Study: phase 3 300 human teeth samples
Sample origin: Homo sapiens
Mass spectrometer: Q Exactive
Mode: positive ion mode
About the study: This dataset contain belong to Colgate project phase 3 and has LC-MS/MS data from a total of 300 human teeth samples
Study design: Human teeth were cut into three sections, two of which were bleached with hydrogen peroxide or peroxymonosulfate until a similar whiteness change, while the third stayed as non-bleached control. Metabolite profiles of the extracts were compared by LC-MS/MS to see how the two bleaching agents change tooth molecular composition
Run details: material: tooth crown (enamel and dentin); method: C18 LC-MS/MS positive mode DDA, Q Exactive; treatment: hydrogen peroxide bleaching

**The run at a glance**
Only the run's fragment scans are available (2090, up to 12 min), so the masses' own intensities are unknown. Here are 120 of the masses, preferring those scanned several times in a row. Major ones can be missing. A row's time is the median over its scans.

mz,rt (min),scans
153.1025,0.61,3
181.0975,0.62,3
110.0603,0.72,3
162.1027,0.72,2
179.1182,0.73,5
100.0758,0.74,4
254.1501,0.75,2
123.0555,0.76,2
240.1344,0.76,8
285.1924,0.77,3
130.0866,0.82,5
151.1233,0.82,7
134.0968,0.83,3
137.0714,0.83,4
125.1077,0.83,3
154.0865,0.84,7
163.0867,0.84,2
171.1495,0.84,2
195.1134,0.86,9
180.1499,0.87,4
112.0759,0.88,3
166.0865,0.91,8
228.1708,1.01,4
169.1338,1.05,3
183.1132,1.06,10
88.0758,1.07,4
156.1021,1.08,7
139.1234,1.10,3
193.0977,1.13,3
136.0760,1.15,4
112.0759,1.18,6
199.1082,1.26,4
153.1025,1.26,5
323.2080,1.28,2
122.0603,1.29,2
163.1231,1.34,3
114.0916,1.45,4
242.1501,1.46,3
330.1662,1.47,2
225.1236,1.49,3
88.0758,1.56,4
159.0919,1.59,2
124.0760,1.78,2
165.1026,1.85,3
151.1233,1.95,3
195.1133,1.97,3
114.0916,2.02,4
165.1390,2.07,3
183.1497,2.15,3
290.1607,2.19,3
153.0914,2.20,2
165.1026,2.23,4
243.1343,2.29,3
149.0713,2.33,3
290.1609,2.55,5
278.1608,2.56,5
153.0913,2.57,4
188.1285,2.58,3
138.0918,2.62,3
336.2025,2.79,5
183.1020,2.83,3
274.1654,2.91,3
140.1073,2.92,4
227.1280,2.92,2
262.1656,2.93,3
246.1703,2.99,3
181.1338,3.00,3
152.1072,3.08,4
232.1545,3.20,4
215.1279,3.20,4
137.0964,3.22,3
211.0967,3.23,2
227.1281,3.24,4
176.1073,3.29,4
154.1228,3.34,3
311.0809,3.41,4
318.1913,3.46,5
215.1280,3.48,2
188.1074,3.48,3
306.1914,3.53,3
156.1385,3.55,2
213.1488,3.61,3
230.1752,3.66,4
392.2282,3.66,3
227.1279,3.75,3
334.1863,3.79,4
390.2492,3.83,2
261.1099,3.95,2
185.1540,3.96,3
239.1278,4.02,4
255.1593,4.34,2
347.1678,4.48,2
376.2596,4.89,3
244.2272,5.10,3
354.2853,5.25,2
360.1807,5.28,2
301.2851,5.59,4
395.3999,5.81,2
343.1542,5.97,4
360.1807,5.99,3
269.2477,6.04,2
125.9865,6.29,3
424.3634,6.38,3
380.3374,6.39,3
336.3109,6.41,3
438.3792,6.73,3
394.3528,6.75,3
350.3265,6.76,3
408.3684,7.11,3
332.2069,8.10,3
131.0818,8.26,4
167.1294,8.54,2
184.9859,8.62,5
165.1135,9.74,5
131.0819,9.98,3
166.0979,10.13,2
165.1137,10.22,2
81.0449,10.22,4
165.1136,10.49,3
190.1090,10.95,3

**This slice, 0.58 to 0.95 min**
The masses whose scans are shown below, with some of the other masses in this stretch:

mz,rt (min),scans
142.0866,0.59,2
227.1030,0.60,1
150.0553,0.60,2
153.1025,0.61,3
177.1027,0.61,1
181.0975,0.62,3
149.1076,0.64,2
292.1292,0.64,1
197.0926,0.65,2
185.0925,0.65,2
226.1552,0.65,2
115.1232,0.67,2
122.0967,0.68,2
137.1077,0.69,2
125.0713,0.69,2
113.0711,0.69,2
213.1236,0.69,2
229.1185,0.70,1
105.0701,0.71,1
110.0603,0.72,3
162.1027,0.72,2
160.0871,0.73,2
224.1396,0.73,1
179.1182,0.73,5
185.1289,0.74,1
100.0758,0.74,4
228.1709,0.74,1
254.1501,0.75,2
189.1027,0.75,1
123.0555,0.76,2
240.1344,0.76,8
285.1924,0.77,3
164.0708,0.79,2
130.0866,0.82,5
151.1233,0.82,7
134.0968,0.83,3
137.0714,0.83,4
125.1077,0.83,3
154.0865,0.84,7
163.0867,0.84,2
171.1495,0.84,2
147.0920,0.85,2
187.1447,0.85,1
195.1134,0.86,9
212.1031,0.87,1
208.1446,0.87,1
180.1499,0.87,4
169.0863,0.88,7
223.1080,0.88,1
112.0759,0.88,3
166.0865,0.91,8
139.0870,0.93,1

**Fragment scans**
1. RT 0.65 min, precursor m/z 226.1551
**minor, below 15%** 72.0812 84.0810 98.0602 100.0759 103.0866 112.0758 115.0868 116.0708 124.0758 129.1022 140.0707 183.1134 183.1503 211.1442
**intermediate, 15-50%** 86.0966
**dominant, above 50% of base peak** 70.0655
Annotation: Best ion formula, uncertain: C11H20N3O2+.

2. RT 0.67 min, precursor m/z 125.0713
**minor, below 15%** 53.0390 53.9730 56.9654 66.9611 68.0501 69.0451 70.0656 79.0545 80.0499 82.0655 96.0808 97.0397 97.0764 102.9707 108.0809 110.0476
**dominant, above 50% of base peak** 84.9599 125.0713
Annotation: Losses from the precursor: CH3NO to 80.0499. Best ion formula, uncertain: C6H9N2O+.

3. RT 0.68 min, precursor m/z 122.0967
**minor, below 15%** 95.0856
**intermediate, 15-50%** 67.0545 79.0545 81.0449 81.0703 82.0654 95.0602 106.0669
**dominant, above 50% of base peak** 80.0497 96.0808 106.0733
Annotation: Losses from the precursor: HCN to 95.0856, C3H6 to 80.0497. C8H12N+; most likely C8H11N as [M+H]+. No structure assigned.
Structure candidates for C8H11N [M+H]+, most likely first: 0.10 Phenethylamine, NCCc1ccccc1; 0.90 not listed

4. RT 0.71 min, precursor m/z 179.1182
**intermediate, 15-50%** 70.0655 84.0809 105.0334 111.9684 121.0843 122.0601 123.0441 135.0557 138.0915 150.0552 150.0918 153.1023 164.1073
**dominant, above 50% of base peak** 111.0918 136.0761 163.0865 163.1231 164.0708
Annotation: Best ion formula, uncertain: C10H15N2O+. Possibly formed in the source.

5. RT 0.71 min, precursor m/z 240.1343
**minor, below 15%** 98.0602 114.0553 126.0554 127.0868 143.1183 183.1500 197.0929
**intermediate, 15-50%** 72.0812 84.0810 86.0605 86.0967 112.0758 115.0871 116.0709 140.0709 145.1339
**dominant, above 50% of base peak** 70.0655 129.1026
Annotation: Best ion formula, uncertain: C11H18N3O3+. Class: Carboxylic acids and derivatives. This scan alone may not settle the call.

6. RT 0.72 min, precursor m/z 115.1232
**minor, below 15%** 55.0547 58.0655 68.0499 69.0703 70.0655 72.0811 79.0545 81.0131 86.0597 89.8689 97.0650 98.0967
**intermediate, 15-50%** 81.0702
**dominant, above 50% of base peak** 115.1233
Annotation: Losses from the precursor: NH3 to 98.0967, C2H7N to 70.0655. C6H15N2+; most likely C6H14N2 as [M+H]+. No structure assigned.

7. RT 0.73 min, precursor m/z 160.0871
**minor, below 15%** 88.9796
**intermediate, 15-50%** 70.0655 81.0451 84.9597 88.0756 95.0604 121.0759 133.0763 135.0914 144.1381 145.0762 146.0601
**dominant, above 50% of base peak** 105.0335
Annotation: Losses from the precursor: HCN to 133.0763. Ion formula C9H10N3+; adduct and structure open. This scan alone may not settle the call.

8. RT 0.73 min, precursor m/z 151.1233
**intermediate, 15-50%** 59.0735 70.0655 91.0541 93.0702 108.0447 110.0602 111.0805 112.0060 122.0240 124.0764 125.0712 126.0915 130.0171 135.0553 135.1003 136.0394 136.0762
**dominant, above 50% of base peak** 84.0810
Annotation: Best ion formula, uncertain: C9H15N2+. Some main peaks are unassigned, so the spectrum may be mixed.

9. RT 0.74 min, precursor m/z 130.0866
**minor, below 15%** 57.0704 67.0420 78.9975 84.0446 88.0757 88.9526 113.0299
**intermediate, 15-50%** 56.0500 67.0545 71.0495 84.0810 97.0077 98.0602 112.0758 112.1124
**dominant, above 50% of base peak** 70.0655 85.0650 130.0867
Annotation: Losses from the precursor: CH4O to 98.0602, CH3NO to 85.0650, CH2O2 to 84.0810, C2H4O2 to 70.0655. C6H12NO2+; most likely C6H11NO2 as [M+H]+. No structure assigned.

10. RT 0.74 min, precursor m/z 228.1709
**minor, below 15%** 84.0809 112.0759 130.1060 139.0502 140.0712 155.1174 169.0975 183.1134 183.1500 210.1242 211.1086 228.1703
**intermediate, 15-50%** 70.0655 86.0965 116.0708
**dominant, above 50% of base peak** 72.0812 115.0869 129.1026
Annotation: Losses from the precursor: C2H7N to 183.1134. Best ion formula, uncertain: C11H22N3O2+. Class: Carboxylic acids and derivatives.

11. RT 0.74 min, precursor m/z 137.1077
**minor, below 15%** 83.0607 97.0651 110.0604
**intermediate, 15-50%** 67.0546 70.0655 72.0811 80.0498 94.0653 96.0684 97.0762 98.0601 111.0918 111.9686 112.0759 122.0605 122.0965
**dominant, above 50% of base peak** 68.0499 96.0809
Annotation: Best ion formula, uncertain: C8H13N2+.

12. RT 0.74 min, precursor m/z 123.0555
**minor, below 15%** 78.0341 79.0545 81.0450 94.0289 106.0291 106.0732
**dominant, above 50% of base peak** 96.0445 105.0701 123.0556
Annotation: Losses from the precursor: HCN to 96.0445. C6H7N2O+; most likely C6H6N2O as [M+H]+. No structure assigned.

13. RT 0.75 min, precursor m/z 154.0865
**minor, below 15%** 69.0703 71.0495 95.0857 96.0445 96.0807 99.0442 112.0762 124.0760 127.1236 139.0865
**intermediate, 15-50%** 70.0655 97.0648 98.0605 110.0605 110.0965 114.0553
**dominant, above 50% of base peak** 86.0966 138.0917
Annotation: Losses from the precursor: CH2O to 124.0760, C2H2O to 112.0762, CO2 to 110.0965. Best ion formula, uncertain: C8H12NO2+.

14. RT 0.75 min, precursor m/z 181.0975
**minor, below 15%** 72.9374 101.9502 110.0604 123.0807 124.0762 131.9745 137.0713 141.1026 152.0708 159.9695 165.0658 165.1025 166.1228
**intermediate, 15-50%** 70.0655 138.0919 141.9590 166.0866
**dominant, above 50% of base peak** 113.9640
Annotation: Losses from the precursor: HNCO to 138.0919. Ion formula C9H13N2O2+; adduct and structure open. This scan alone may not settle the call. Some main peaks are unassigned, so the spectrum may be mixed.

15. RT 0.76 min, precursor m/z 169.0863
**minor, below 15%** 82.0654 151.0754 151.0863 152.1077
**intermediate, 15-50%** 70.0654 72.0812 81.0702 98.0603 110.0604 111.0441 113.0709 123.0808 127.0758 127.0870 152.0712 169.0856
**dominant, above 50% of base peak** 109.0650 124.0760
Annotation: Losses from the precursor: H2O to 151.0754, C2H2O to 127.0758, CH2O2 to 123.0808, C2H4O2 to 109.0650. Small ions: 124.0760 C7H10NO+, 123.0808 C8H11O+, 111.0441 C6H7O2+, 109.0650 C7H9O+, 81.0702 C6H9+.

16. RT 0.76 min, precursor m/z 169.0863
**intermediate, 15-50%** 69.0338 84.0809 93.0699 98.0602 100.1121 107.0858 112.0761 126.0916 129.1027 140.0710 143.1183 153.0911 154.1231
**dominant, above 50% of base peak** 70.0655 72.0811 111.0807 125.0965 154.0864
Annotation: Losses from the precursor: CO2 to 125.0965. Small ions: 140.0710 C7H10NO2+, 125.0965 C8H13O+, 112.0761 C6H10NO+, 111.0807 C7H11O+, 107.0858 C8H11+.

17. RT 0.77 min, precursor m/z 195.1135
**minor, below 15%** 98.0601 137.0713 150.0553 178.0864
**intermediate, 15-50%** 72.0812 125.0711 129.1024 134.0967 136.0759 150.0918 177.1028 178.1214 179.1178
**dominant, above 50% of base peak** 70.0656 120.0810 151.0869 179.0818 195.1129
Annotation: Losses from the precursor: H2O to 177.1028, CH3NO to 150.0918, C2H7N to 150.0553, C2H5NO2 to 120.0810. C10H15N2O2+; most likely C10H14N2O2 as [M+H]+. No structure assigned.
Structure candidates for C10H14N2O2 [M+H]+, most likely first: 0.14 O=C1C2CCCN2C(=O)C2CCCN12; 0.86 not listed

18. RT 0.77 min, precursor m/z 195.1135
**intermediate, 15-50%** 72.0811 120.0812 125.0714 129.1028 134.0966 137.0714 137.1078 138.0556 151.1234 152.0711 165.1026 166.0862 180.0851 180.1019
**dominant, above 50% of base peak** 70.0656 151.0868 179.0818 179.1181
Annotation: Losses from the precursor: CH2O to 165.1026, CO2 to 151.1234, C2H5NO2 to 120.0812. Best ion formula, uncertain: C10H15N2O2+.

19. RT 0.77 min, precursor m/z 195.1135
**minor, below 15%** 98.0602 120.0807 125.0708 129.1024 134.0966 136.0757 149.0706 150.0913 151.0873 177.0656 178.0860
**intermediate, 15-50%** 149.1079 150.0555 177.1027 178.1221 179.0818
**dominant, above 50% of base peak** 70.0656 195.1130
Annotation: Losses from the precursor: NH3 to 178.0860, H2O to 177.1027, C2H7N to 150.0555, CH2O2 to 149.1079. C10H15N2O2+; most likely C10H14N2O2 as [M+H]+. No structure assigned.
Structure candidates for C10H14N2O2 [M+H]+, most likely first: 0.30 O=C1C2CCCN2C(=O)C2CCCN12; 0.05 C=CCC1NC(=O)C2CCCN2C1=O; 0.04 O=C1NC2(CCC2)C(=O)N2CCCC12; 0.61 not listed

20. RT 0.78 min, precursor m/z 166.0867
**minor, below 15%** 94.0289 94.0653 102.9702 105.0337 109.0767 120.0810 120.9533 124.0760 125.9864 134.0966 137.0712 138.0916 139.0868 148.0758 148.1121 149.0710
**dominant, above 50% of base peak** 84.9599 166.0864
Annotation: Losses from the precursor: H2O to 148.0758, CO to 138.0916. Ion formula C9H12NO2+; adduct and structure open.

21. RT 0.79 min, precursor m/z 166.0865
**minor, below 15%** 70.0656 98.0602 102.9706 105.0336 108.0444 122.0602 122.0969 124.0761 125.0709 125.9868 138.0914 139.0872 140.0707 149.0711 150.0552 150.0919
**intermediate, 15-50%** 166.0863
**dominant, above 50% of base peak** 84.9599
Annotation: Ion formula C9H12NO2+; adduct and structure open. This scan alone may not settle the call. Some main peaks are unassigned, so the spectrum may be mixed.

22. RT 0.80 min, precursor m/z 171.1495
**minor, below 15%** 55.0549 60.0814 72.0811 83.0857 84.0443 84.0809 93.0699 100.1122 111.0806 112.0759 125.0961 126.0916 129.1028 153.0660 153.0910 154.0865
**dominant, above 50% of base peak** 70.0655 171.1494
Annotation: C9H19N2O+; most likely C9H18N2O as [M+H]+. No structure assigned. Class: Carboxylic acids and derivatives.

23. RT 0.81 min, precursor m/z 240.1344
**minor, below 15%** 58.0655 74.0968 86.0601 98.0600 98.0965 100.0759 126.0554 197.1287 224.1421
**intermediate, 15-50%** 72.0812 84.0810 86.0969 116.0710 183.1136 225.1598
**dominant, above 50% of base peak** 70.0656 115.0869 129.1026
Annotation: C11H18N3O3+; most likely C11H17N3O3 as [M+H]+. No structure assigned. This scan alone may not settle the call.
Structure candidates for C11H17N3O3 [M+H]+, most likely first: 0.19 O=C1CCC(C(=O)NCC(=O)N2CCCC2)N1; 0.81 not listed

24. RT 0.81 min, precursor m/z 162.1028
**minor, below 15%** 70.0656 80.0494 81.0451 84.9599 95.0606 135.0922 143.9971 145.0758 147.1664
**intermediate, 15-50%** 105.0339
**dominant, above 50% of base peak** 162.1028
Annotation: Losses from the precursor: NH3 to 145.0758, HCN to 135.0922. Ion formula C9H12N3+; adduct and structure open.

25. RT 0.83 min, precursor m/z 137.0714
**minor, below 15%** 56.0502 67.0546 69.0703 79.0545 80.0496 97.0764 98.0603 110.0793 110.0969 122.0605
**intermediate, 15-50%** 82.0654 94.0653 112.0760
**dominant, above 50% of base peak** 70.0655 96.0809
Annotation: Losses from the precursor: HNCO to 94.0653. Best ion formula, uncertain: C7H9N2O+.
Structure candidates for C7H10N2O2 [M+H-H2O]+, most likely first: 0.27 Cyclo-prolylglycine, O=C1NCC(=O)N2CCCC12; 0.73 not listed

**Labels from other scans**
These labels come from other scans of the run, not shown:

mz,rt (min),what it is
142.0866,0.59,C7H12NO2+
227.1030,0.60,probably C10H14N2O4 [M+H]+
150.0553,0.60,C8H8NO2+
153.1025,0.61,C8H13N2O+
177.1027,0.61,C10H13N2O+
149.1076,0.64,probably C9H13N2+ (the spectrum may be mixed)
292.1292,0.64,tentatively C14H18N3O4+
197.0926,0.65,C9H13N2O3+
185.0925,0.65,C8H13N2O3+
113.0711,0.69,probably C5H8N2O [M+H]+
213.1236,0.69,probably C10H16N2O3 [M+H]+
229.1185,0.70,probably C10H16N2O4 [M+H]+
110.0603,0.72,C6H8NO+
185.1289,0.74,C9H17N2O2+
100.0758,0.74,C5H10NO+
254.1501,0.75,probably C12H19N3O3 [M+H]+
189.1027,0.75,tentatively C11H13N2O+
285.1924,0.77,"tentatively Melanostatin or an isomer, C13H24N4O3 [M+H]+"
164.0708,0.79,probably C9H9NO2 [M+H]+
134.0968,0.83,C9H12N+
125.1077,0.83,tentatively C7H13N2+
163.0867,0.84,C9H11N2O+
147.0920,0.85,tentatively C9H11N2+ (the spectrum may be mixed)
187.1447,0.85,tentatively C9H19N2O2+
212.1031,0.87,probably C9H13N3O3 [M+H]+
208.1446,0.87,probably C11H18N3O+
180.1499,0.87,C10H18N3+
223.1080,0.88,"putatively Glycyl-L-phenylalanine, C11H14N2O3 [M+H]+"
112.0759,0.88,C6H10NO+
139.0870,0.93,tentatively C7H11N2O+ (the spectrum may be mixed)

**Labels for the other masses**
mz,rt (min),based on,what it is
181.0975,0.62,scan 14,probably C9H13N2O2+ (the spectrum may be mixed)
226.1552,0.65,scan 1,tentatively C11H20N3O2+
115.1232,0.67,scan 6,probably C6H14N2 [M+H]+
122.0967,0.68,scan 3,probably C8H11N [M+H]+
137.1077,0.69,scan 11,tentatively C8H13N2+
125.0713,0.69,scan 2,tentatively C6H9N2O+
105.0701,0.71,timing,probably [M+H-NH3]+ of the molecule that gives 122.0967 (C8H11N)
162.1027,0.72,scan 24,C9H12N3+
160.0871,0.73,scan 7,probably C9H10N3+
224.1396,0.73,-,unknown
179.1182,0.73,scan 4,tentatively C10H15N2O+
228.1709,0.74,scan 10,tentatively C11H22N3O2+
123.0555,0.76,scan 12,probably C6H6N2O [M+H]+
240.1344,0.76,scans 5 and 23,probably C11H17N3O3 [M+H]+
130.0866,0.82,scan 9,probably C6H11NO2 [M+H]+
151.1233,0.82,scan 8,tentatively C9H15N2+ (the spectrum may be mixed)
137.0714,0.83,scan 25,tentatively C7H9N2O+
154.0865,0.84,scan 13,tentatively C8H12NO2+
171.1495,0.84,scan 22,probably C9H18N2O [M+H]+
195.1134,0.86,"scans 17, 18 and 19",probably C10H14N2O2 [M+H]+
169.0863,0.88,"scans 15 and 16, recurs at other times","unknown (perhaps background, or a peak's tail)"
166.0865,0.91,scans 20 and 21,probably C9H12NO2+

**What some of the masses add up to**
- At 0.68 min, 2 masses probably come from one molecule, C8H11N: 122.0967 [M+H]+ and 105.0701 [M+H-NH3]+.